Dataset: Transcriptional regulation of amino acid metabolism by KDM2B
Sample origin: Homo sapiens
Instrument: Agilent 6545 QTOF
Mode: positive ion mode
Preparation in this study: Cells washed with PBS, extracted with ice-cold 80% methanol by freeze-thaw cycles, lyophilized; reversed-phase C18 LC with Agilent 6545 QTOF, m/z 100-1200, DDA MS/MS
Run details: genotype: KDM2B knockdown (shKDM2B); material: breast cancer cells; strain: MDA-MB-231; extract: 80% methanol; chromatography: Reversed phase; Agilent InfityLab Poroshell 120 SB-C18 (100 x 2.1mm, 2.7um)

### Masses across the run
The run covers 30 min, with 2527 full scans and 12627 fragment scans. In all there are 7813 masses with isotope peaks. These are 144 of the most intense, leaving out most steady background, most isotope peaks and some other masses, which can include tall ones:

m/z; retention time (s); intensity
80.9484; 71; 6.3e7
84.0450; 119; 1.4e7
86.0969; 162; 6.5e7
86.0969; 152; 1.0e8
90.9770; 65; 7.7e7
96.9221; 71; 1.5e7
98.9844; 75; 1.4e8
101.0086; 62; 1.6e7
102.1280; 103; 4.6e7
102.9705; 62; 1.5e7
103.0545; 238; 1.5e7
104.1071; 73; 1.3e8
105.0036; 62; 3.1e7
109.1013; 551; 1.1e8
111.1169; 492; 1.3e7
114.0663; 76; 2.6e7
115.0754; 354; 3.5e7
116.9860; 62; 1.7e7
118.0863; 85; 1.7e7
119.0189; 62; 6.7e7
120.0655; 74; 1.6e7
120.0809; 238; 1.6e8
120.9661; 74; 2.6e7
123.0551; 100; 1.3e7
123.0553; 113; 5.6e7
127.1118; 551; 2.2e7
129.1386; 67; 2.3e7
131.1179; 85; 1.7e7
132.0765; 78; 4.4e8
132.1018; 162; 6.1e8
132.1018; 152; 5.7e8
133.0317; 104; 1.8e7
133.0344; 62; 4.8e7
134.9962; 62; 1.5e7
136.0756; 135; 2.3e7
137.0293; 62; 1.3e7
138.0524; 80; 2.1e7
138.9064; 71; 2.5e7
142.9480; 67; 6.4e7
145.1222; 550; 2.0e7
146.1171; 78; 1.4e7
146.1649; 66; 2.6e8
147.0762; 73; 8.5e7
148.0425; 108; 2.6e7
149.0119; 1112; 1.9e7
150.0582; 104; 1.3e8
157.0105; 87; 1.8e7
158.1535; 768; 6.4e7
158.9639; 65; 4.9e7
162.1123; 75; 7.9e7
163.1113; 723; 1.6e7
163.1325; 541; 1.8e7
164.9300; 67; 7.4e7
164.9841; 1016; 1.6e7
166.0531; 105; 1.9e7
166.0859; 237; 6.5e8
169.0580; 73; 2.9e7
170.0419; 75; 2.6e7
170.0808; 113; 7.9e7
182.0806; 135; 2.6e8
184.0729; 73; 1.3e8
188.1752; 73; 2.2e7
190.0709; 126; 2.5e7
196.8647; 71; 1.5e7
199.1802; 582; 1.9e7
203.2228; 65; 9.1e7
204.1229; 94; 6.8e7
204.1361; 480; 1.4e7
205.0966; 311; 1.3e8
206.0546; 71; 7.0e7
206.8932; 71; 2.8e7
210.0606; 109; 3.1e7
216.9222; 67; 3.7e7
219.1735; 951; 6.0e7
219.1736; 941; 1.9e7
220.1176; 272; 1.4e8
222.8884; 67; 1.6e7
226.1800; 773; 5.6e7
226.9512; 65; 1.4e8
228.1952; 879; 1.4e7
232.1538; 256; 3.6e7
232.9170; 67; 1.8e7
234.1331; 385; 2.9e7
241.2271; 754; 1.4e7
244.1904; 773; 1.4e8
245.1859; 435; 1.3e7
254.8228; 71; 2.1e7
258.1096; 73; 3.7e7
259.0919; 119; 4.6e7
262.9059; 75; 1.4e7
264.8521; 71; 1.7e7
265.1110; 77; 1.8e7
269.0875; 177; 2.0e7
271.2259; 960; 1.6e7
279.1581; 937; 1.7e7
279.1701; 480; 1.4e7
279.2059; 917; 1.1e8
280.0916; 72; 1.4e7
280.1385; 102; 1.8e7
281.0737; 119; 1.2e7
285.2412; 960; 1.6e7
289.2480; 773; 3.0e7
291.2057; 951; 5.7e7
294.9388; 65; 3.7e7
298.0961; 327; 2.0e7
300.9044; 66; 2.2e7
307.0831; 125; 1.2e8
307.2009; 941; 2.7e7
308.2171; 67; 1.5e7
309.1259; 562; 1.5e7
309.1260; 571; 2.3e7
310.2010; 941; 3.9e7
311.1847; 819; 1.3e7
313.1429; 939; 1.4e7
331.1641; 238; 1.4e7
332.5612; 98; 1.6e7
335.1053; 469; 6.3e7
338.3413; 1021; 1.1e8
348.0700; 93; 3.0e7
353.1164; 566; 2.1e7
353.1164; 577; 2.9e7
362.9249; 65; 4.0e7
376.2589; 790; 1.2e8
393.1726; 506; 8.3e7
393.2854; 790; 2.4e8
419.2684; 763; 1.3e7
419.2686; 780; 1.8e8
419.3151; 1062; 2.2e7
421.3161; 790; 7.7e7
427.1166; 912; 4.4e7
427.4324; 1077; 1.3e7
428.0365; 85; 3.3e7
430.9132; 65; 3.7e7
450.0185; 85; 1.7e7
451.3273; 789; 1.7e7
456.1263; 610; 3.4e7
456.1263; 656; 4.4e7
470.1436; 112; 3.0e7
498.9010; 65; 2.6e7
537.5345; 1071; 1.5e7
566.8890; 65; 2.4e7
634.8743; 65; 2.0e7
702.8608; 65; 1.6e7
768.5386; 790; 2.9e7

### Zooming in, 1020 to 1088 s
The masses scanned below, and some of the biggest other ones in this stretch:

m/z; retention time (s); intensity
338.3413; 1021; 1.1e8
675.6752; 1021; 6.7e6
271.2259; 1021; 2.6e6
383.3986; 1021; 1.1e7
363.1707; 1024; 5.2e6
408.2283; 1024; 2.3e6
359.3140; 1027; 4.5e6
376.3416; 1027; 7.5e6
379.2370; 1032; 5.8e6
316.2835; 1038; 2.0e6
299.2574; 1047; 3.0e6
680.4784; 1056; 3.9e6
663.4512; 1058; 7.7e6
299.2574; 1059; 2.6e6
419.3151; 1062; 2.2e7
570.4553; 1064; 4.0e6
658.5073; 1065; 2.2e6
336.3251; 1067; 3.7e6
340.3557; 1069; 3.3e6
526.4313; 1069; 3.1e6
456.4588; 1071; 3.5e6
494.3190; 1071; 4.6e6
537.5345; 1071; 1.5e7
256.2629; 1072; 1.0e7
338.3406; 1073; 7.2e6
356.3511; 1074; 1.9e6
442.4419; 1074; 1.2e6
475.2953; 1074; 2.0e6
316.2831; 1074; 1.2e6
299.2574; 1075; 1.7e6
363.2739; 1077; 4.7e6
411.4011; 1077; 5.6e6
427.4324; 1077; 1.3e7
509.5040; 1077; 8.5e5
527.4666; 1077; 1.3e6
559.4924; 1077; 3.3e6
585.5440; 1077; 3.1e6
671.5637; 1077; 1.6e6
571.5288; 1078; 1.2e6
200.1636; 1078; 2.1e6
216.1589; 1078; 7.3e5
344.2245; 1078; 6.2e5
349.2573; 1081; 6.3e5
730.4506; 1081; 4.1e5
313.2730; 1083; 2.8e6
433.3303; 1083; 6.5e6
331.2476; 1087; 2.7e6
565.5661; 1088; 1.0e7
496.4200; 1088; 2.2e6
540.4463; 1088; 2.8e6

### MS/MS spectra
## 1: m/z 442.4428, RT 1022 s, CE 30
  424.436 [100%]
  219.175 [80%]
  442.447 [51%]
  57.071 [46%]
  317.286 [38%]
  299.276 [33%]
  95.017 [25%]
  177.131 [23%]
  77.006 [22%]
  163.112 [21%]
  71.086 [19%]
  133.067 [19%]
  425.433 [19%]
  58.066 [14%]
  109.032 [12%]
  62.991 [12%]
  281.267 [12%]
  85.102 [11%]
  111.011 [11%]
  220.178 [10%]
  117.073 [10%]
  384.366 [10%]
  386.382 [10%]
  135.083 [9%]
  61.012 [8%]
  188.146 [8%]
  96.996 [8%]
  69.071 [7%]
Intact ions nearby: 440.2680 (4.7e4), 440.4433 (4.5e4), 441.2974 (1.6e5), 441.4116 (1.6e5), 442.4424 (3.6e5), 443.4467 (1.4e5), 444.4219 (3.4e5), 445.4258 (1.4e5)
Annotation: Fragments with one fitting formula: 163.112 C11H15O+, 85.102 C6H13+, 71.086 C5H11+, 69.071 C5H9+, 58.066 C3H8N+.

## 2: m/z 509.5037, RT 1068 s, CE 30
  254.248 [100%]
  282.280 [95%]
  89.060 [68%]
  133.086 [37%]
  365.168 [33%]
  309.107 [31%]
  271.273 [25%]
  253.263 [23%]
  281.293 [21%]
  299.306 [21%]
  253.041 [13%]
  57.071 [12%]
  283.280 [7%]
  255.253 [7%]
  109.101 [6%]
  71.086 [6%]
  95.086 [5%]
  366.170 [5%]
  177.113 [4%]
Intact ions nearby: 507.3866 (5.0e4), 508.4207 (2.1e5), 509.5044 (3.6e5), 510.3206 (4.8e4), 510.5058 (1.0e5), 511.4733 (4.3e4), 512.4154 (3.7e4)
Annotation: Likely N-[2-(tetradecanoylamino)ethyl]hexadecanamide, CCCCCCCCCCCCCCCC(=O)NCCNC(=O)CCCCCCCCCCCCC or a close isomer (C32H64N2O2, [M+H]+).
Annotated peaks: 299.306 C18H39N2O+; 282.280 C18H36NO+; 254.248 C16H32NO+; 109.101 C8H13+; 95.086 C7H11+; 71.086 C5H11+; 57.071 C4H9+

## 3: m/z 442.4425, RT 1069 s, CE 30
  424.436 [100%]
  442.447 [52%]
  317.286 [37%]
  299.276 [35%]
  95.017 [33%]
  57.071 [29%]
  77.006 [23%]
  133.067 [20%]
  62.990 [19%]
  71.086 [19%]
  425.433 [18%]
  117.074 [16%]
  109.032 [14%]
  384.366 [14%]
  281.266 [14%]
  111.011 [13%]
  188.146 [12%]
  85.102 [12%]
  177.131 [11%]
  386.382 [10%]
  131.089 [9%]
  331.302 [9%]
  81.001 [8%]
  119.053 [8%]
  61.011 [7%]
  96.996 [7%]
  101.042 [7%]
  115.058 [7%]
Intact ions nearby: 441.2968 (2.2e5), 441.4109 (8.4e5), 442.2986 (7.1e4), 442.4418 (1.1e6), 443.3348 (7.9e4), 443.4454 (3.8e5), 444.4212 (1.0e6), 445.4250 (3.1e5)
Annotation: Mass differences fit H2O to 424.436, C4H8 to 386.382. Fragments with one fitting formula: 85.102 C6H13+, 71.086 C5H11+.

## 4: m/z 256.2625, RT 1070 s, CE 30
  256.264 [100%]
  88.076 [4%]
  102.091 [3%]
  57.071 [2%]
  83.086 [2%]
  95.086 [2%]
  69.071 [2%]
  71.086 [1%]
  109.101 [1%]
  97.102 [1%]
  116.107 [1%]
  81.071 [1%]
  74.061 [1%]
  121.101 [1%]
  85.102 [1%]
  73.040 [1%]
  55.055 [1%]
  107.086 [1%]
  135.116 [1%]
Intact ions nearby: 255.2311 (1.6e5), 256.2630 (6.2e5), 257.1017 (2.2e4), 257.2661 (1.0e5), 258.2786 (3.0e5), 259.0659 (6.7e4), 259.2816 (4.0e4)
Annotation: [M+H]+, C16H33NO, CCCCCCCCCCCCCCCC(N)=O, Palmitamide [level 2] Lipid shorthand: FA 16:0 amide. Branching and double-bond position are not determined by this spectrum. Class: Lipids and lipid-like molecules / Fatty Acyls.
Annotated peaks: 256.264 C16H34NO+ (precursor); 121.101 C9H13+; 116.107 C6H14NO+; 109.101 C8H13+; 107.086 C8H11+; 102.091 C5H12NO+; 97.102 C7H13+; 95.086 C7H11+; 88.076 C4H10NO+; 85.102 C6H13+; 83.086 C6H11+; 81.071 C6H9+; 74.061 C3H8NO+; 71.086 C5H11+; 69.071 C5H9+; 57.071 C4H9+; 55.055 C4H7+

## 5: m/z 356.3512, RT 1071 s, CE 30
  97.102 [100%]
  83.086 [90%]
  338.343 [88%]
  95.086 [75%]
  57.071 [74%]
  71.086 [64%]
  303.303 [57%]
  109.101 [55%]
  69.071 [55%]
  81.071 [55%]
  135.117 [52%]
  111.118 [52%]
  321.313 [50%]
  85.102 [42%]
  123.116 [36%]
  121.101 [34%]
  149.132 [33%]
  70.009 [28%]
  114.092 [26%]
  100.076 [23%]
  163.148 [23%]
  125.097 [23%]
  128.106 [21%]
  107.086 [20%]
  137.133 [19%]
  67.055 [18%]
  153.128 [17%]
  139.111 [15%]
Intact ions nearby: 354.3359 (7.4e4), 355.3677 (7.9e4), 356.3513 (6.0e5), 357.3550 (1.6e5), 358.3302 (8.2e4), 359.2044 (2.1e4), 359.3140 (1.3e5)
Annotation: Likely formula C22H45NO2 ([M+H]+, ion C22H46NO2+). Likely class: Fatty Acyls.
Annotated peaks: 338.343 C22H44NO+; 163.148 C12H19+; 153.128 C10H17O+; 149.132 C11H17+; 139.111 C9H15O+; 137.133 C10H17+; 135.117 C10H15+; 128.106 C7H14NO+; 125.097 C8H13O+; 121.101 C9H13+; 114.092 C6H12NO+; 111.118 C8H15+; 109.101 C8H13+; 107.086 C8H11+; 100.076 C5H10NO+; 97.102 C7H13+; 95.086 C7H11+; 85.102 C6H13+; 83.086 C6H11+; 81.071 C6H9+; 71.086 C5H11+; 69.071 C5H9+; 67.055 C5H7+; 57.071 C4H9+

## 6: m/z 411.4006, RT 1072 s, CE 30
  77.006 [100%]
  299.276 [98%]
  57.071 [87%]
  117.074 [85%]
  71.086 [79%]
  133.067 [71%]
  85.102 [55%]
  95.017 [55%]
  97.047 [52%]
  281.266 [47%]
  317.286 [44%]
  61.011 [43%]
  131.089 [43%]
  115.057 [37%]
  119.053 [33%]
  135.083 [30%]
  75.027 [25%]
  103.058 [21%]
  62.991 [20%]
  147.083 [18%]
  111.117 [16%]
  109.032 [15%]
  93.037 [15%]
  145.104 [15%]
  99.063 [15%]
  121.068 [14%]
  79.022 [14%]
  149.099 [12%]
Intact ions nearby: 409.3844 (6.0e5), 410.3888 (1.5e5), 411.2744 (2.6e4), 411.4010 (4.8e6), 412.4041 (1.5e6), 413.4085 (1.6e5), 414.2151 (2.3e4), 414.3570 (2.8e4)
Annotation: Fragments with one fitting formula: 111.117 C8H15+, 85.102 C6H13+, 71.086 C5H11+.

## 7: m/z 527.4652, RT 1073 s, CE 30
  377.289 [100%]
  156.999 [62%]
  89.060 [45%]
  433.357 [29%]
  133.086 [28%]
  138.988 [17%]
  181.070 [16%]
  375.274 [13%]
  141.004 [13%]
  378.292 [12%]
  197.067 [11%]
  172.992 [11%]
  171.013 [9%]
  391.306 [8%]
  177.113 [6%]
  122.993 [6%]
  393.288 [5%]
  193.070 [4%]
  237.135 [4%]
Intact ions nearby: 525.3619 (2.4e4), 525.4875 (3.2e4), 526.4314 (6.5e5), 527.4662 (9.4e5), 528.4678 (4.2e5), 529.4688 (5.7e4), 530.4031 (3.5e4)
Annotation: Fragments with one fitting formula: 133.086 C6H13O3+, 89.060 C4H9O2+. Possible markers: 133.086 (polyethylene glycol unit), 89.060 (polyethylene glycol unit).

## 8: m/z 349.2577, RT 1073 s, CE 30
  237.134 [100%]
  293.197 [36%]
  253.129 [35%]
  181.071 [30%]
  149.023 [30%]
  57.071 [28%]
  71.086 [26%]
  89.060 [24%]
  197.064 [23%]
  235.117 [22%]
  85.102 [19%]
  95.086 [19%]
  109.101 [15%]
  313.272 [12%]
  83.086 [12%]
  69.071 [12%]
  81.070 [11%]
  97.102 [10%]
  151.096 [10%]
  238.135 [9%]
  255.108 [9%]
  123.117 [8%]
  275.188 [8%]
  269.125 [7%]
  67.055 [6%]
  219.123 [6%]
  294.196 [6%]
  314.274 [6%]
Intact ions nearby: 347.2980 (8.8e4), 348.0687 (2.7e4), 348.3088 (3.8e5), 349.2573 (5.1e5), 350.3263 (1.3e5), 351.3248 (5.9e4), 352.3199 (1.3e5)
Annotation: Mass differences fit C4H8 to 293.197. Fragments with one fitting formula: 123.117 C9H15+, 109.101 C8H13+, 97.102 C7H13+, 95.086 C7H11+, 89.060 C4H9O2+, 85.102 C6H13+, 83.086 C6H11+, 81.070 C6H9+, 71.086 C5H11+, 69.071 C5H9+, 67.055 C5H7+. Possible markers: 89.060 (polyethylene glycol unit).

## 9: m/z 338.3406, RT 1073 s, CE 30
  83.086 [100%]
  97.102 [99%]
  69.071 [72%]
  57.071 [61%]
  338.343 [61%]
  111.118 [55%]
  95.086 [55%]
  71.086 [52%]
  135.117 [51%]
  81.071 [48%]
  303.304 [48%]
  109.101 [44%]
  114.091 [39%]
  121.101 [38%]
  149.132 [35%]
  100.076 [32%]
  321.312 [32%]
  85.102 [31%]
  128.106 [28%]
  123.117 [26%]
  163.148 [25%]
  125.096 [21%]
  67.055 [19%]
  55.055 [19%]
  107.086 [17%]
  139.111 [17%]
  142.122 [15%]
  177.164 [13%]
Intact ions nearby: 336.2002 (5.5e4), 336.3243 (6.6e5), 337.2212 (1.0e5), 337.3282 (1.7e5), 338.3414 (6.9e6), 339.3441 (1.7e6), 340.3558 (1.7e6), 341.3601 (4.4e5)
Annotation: Likely formula C22H43NO ([M+H]+, ion C22H44NO+). Likely class: Fatty Acyls.
Annotated peaks: 338.343 C22H44NO+ (precursor); 177.164 C13H21+; 163.148 C12H19+; 142.122 C8H16NO+; 139.111 C9H15O+; 135.117 C10H15+; 125.096 C8H13O+; 123.117 C9H15+; 121.101 C9H13+; 114.091 C6H12NO+; 111.118 C8H15+; 109.101 C8H13+; 107.086 C8H11+; 100.076 C5H10NO+; 97.102 C7H13+; 95.086 C7H11+; 85.102 C6H13+; 83.086 C6H11+; 81.071 C6H9+; 71.086 C5H11+; 69.071 C5H9+; 67.055 C5H7+; 57.071 C4H9+; 55.055 C4H7+

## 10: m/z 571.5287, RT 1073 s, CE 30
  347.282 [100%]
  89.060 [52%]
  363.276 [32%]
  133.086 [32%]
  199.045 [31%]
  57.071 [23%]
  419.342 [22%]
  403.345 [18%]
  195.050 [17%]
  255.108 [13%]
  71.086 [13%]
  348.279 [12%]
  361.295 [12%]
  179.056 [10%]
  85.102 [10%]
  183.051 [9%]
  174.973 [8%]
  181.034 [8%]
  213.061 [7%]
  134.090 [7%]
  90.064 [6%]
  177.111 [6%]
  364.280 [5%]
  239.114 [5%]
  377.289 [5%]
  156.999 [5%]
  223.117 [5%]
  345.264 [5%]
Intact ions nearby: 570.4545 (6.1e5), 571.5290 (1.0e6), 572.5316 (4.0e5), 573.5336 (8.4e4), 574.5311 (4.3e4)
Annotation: Fragments with one fitting formula: 133.086 C6H13O3+, 89.060 C4H9O2+, 85.102 C6H13+, 71.086 C5H11+. Possible markers: 133.086 (polyethylene glycol unit), 89.060 (polyethylene glycol unit).

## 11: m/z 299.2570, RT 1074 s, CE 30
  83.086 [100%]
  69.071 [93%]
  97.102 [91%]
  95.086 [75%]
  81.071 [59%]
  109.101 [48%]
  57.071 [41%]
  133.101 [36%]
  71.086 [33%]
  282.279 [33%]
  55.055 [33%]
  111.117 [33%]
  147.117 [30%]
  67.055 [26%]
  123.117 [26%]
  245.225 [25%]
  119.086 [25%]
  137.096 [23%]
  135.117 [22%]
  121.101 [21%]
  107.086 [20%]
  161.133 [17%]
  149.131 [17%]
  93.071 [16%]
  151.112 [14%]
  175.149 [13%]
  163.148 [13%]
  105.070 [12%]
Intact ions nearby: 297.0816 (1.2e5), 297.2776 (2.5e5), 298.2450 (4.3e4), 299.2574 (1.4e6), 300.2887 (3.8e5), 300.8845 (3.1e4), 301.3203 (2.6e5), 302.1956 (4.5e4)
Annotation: The ion is C18H35O3+.
Annotated peaks: 163.148 C12H19+; 161.133 C12H17+; 151.112 C10H15O+; 147.117 C11H15+; 137.096 C9H13O+; 135.117 C10H15+; 133.101 C10H13+; 123.117 C9H15+; 121.101 C9H13+; 119.086 C9H11+; 111.117 C8H15+; 109.101 C8H13+; 107.086 C8H11+; 105.070 C8H9+; 97.102 C7H13+; 95.086 C7H11+; 93.071 C7H9+; 83.086 C6H11+; 81.071 C6H9+; 71.086 C5H11+; 69.071 C5H9+; 67.055 C5H7+; 57.071 C4H9+; 55.055 C4H7+

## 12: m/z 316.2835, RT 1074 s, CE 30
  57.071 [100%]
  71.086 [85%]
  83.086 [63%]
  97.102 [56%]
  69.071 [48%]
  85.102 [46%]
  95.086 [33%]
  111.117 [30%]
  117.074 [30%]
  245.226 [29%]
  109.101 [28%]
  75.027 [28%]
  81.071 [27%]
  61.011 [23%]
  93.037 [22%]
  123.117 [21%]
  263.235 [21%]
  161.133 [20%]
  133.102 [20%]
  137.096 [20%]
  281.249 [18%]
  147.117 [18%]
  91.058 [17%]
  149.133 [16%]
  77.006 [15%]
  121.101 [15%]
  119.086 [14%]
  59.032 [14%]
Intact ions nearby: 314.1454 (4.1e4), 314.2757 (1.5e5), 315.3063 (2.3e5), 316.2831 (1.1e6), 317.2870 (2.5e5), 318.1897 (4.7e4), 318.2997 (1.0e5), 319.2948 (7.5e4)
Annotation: Likely formula C18H34O3 ([M+NH4]+, ion C18H38NO3+).
Annotated peaks: 281.249 C18H33O2+; 161.133 C12H17+; 149.133 C11H17+; 147.117 C11H15+; 137.096 C9H13O+; 133.102 C10H13+; 123.117 C9H15+; 121.101 C9H13+; 119.086 C9H11+; 111.117 C8H15+; 109.101 C8H13+; 97.102 C7H13+; 95.086 C7H11+; 85.102 C6H13+; 83.086 C6H11+; 81.071 C6H9+; 71.086 C5H11+; 69.071 C5H9+; 57.071 C4H9+

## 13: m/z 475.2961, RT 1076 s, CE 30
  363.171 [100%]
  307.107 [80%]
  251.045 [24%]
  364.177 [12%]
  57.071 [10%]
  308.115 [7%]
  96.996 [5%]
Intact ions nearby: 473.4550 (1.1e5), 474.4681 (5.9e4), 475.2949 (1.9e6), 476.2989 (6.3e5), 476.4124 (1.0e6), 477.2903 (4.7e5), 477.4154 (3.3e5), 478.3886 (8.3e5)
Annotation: Tentative composition C28H44O4P+. This spectrum alone may not be enough to confirm it.

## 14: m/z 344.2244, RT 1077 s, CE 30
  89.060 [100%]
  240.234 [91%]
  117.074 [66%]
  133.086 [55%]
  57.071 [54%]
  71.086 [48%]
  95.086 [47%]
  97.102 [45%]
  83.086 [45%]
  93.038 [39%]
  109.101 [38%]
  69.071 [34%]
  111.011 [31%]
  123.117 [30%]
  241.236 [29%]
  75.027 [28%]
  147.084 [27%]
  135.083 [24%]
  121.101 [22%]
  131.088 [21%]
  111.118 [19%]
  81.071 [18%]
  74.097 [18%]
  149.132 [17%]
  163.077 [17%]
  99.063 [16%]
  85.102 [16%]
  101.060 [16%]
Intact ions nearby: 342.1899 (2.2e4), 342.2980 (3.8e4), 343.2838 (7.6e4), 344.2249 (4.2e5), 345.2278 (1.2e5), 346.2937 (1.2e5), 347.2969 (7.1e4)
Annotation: The ion is C18H34NO3S+.
Annotated peaks: 240.234 C15H30NO+; 147.084 C7H15OS+; 135.083 C6H15OS+; 123.117 C9H15+; 121.101 C9H13+; 117.074 C6H13S+; 111.118 C8H15+; 111.011 C2H7O3S+; 109.101 C8H13+; 101.060 C5H9O2+; 97.102 C7H13+; 95.086 C7H11+; 93.038 C3H9OS+; 85.102 C6H13+; 83.086 C6H11+; 81.071 C6H9+; 75.027 C3H7S+; 74.097 C4H12N+; 71.086 C5H11+; 69.071 C5H9+; 57.071 C4H9+

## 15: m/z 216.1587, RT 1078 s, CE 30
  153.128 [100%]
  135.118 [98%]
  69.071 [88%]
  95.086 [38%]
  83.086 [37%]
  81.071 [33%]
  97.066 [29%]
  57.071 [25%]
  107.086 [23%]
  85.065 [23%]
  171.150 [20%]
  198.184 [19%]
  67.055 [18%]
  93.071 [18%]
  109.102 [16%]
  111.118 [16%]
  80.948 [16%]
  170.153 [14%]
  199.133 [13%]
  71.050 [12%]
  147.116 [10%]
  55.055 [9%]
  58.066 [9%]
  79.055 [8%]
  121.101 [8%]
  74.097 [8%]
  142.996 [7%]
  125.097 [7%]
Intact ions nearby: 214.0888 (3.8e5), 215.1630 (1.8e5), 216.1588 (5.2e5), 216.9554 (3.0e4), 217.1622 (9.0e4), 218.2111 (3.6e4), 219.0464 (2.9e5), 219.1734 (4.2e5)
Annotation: Likely formula C11H18O3 ([M+NH4]+, ion C11H22NO3+).
Annotated peaks: 199.133 C11H19O3+; 153.128 C10H17O+; 135.118 C10H15+; 125.097 C8H13O+; 121.101 C9H13+; 111.118 C8H15+; 109.102 C8H13+; 107.086 C8H11+; 97.066 C6H9O+; 95.086 C7H11+; 93.071 C7H9+; 85.065 C5H9O+; 83.086 C6H11+; 81.071 C6H9+; 79.055 C6H7+; 71.050 C4H7O+; 69.071 C5H9+; 67.055 C5H7+; 57.071 C4H9+; 55.055 C4H7+

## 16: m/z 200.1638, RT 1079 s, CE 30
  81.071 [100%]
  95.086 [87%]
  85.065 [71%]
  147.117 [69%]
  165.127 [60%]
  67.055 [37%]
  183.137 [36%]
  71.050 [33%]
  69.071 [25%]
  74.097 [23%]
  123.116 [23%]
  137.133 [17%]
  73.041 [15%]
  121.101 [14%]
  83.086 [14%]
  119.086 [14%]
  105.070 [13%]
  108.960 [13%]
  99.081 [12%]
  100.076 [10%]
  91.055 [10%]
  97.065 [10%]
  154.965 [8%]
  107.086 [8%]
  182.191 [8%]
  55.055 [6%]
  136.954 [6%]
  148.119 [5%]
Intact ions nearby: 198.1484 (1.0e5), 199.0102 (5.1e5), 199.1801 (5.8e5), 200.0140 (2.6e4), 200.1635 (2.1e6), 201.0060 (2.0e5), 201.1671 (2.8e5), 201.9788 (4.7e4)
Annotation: The ion is C11H22NO2+.
Annotated peaks: 147.117 C11H15+; 137.133 C10H17+; 123.116 C9H15+; 121.101 C9H13+; 119.086 C9H11+; 107.086 C8H11+; 105.070 C8H9+; 100.076 C5H10NO+; 99.081 C6H11O+; 97.065 C6H9O+; 95.086 C7H11+; 91.055 C7H7+; 85.065 C5H9O+; 83.086 C6H11+; 81.071 C6H9+; 74.097 C4H12N+; 71.050 C4H7O+; 69.071 C5H9+; 67.055 C5H7+; 55.055 C4H7+

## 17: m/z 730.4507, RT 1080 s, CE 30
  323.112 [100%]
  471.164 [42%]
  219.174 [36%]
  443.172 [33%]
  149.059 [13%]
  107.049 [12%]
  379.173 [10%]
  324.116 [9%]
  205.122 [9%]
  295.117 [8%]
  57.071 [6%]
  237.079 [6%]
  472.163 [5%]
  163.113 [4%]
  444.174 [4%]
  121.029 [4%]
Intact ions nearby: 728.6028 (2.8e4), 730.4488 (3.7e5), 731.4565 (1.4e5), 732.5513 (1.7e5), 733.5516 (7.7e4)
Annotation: Likely formula C41H60O10 ([M+NH4]+, ion C41H64NO10+).

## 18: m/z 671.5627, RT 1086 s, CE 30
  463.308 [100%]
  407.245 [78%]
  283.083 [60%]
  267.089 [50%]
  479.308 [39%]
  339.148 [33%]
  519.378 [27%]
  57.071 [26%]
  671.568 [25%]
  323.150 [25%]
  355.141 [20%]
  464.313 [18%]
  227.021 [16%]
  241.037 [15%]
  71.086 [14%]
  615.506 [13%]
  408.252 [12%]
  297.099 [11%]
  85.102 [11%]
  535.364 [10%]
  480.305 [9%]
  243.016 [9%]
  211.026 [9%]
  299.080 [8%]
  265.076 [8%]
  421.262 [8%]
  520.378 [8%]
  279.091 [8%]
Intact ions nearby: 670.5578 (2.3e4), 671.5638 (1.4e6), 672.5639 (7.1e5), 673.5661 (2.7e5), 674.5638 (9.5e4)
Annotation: Mass differences fit C4H8 to 615.506. Fragments with one fitting formula: 85.102 C6H13+, 71.086 C5H11+.

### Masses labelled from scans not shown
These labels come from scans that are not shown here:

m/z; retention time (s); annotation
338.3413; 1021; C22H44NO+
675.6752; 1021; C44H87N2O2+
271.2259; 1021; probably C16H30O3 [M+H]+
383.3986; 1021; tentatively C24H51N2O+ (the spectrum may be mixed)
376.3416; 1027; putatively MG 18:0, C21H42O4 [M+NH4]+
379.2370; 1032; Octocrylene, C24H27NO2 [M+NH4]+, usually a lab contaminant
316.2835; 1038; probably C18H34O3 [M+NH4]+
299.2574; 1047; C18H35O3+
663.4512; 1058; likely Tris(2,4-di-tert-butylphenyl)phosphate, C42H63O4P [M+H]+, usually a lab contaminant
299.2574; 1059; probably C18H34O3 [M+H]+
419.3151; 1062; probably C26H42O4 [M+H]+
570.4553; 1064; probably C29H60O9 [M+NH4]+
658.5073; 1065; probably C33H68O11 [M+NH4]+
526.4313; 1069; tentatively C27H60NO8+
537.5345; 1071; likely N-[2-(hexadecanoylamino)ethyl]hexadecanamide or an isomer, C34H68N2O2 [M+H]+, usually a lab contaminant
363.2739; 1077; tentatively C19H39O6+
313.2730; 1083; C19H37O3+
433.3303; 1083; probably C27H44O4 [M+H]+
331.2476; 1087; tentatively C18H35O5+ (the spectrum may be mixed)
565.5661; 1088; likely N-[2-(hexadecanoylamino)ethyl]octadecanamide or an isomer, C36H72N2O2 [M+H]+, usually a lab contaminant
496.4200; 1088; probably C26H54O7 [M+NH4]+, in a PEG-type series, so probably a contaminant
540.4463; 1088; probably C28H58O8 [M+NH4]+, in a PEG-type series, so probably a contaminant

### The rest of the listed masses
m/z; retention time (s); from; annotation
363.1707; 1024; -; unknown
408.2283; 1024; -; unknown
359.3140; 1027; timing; probably [M+H]+ of the molecule that gives 376.3416 (putatively MG 18:0)
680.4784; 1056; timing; probably [M+NH4]+ of the molecule that gives 663.4512 (likely Tris(2,4-di-tert-butylphenyl)phosphate), usually a lab contaminant
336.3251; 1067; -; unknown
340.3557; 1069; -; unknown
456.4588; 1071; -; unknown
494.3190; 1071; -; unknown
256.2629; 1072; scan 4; putatively Palmitamide or an isomer, C16H33NO [M+H]+, usually a lab contaminant
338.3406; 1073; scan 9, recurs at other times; probably C22H43NO [M+H]+ (perhaps background, or a peak's tail)
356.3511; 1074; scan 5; probably C22H45NO2 [M+H]+
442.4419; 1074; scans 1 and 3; unknown
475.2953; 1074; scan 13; tentatively C28H44O4P+
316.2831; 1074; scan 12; probably C18H34O3 [M+NH4]+
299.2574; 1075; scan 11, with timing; probably [M+H]+ of the molecule that gives 316.2831 (C18H34O3)
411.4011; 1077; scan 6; unknown
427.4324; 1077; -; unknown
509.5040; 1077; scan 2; likely N-[2-(tetradecanoylamino)ethyl]hexadecanamide or an isomer, C32H64N2O2 [M+H]+, usually a lab contaminant
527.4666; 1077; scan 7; unknown
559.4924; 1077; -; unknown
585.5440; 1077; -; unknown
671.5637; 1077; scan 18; unknown
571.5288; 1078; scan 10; unknown
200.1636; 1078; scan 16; C11H22NO2+
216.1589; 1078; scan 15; probably C11H18O3 [M+NH4]+
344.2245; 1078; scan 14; C18H34NO3S+
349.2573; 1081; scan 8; unknown
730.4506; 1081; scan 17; probably C41H60O10 [M+NH4]+

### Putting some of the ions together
- At 1027 s, 2 masses probably come from one molecule, putatively MG 18:0 (C21H42O4): 376.3416 [M+NH4]+ and 359.3140 [M+H]+.
- At 1058 s, 2 masses probably come from one molecule, likely Tris(2,4-di-tert-butylphenyl)phosphate (C42H63O4P), usually a lab contaminant: 663.4512 [M+H]+ and 680.4784 [M+NH4]+.
- At 1074 s, 2 masses probably come from one molecule, C18H34O3: 316.2831 [M+NH4]+ and 299.2574 [M+H]+.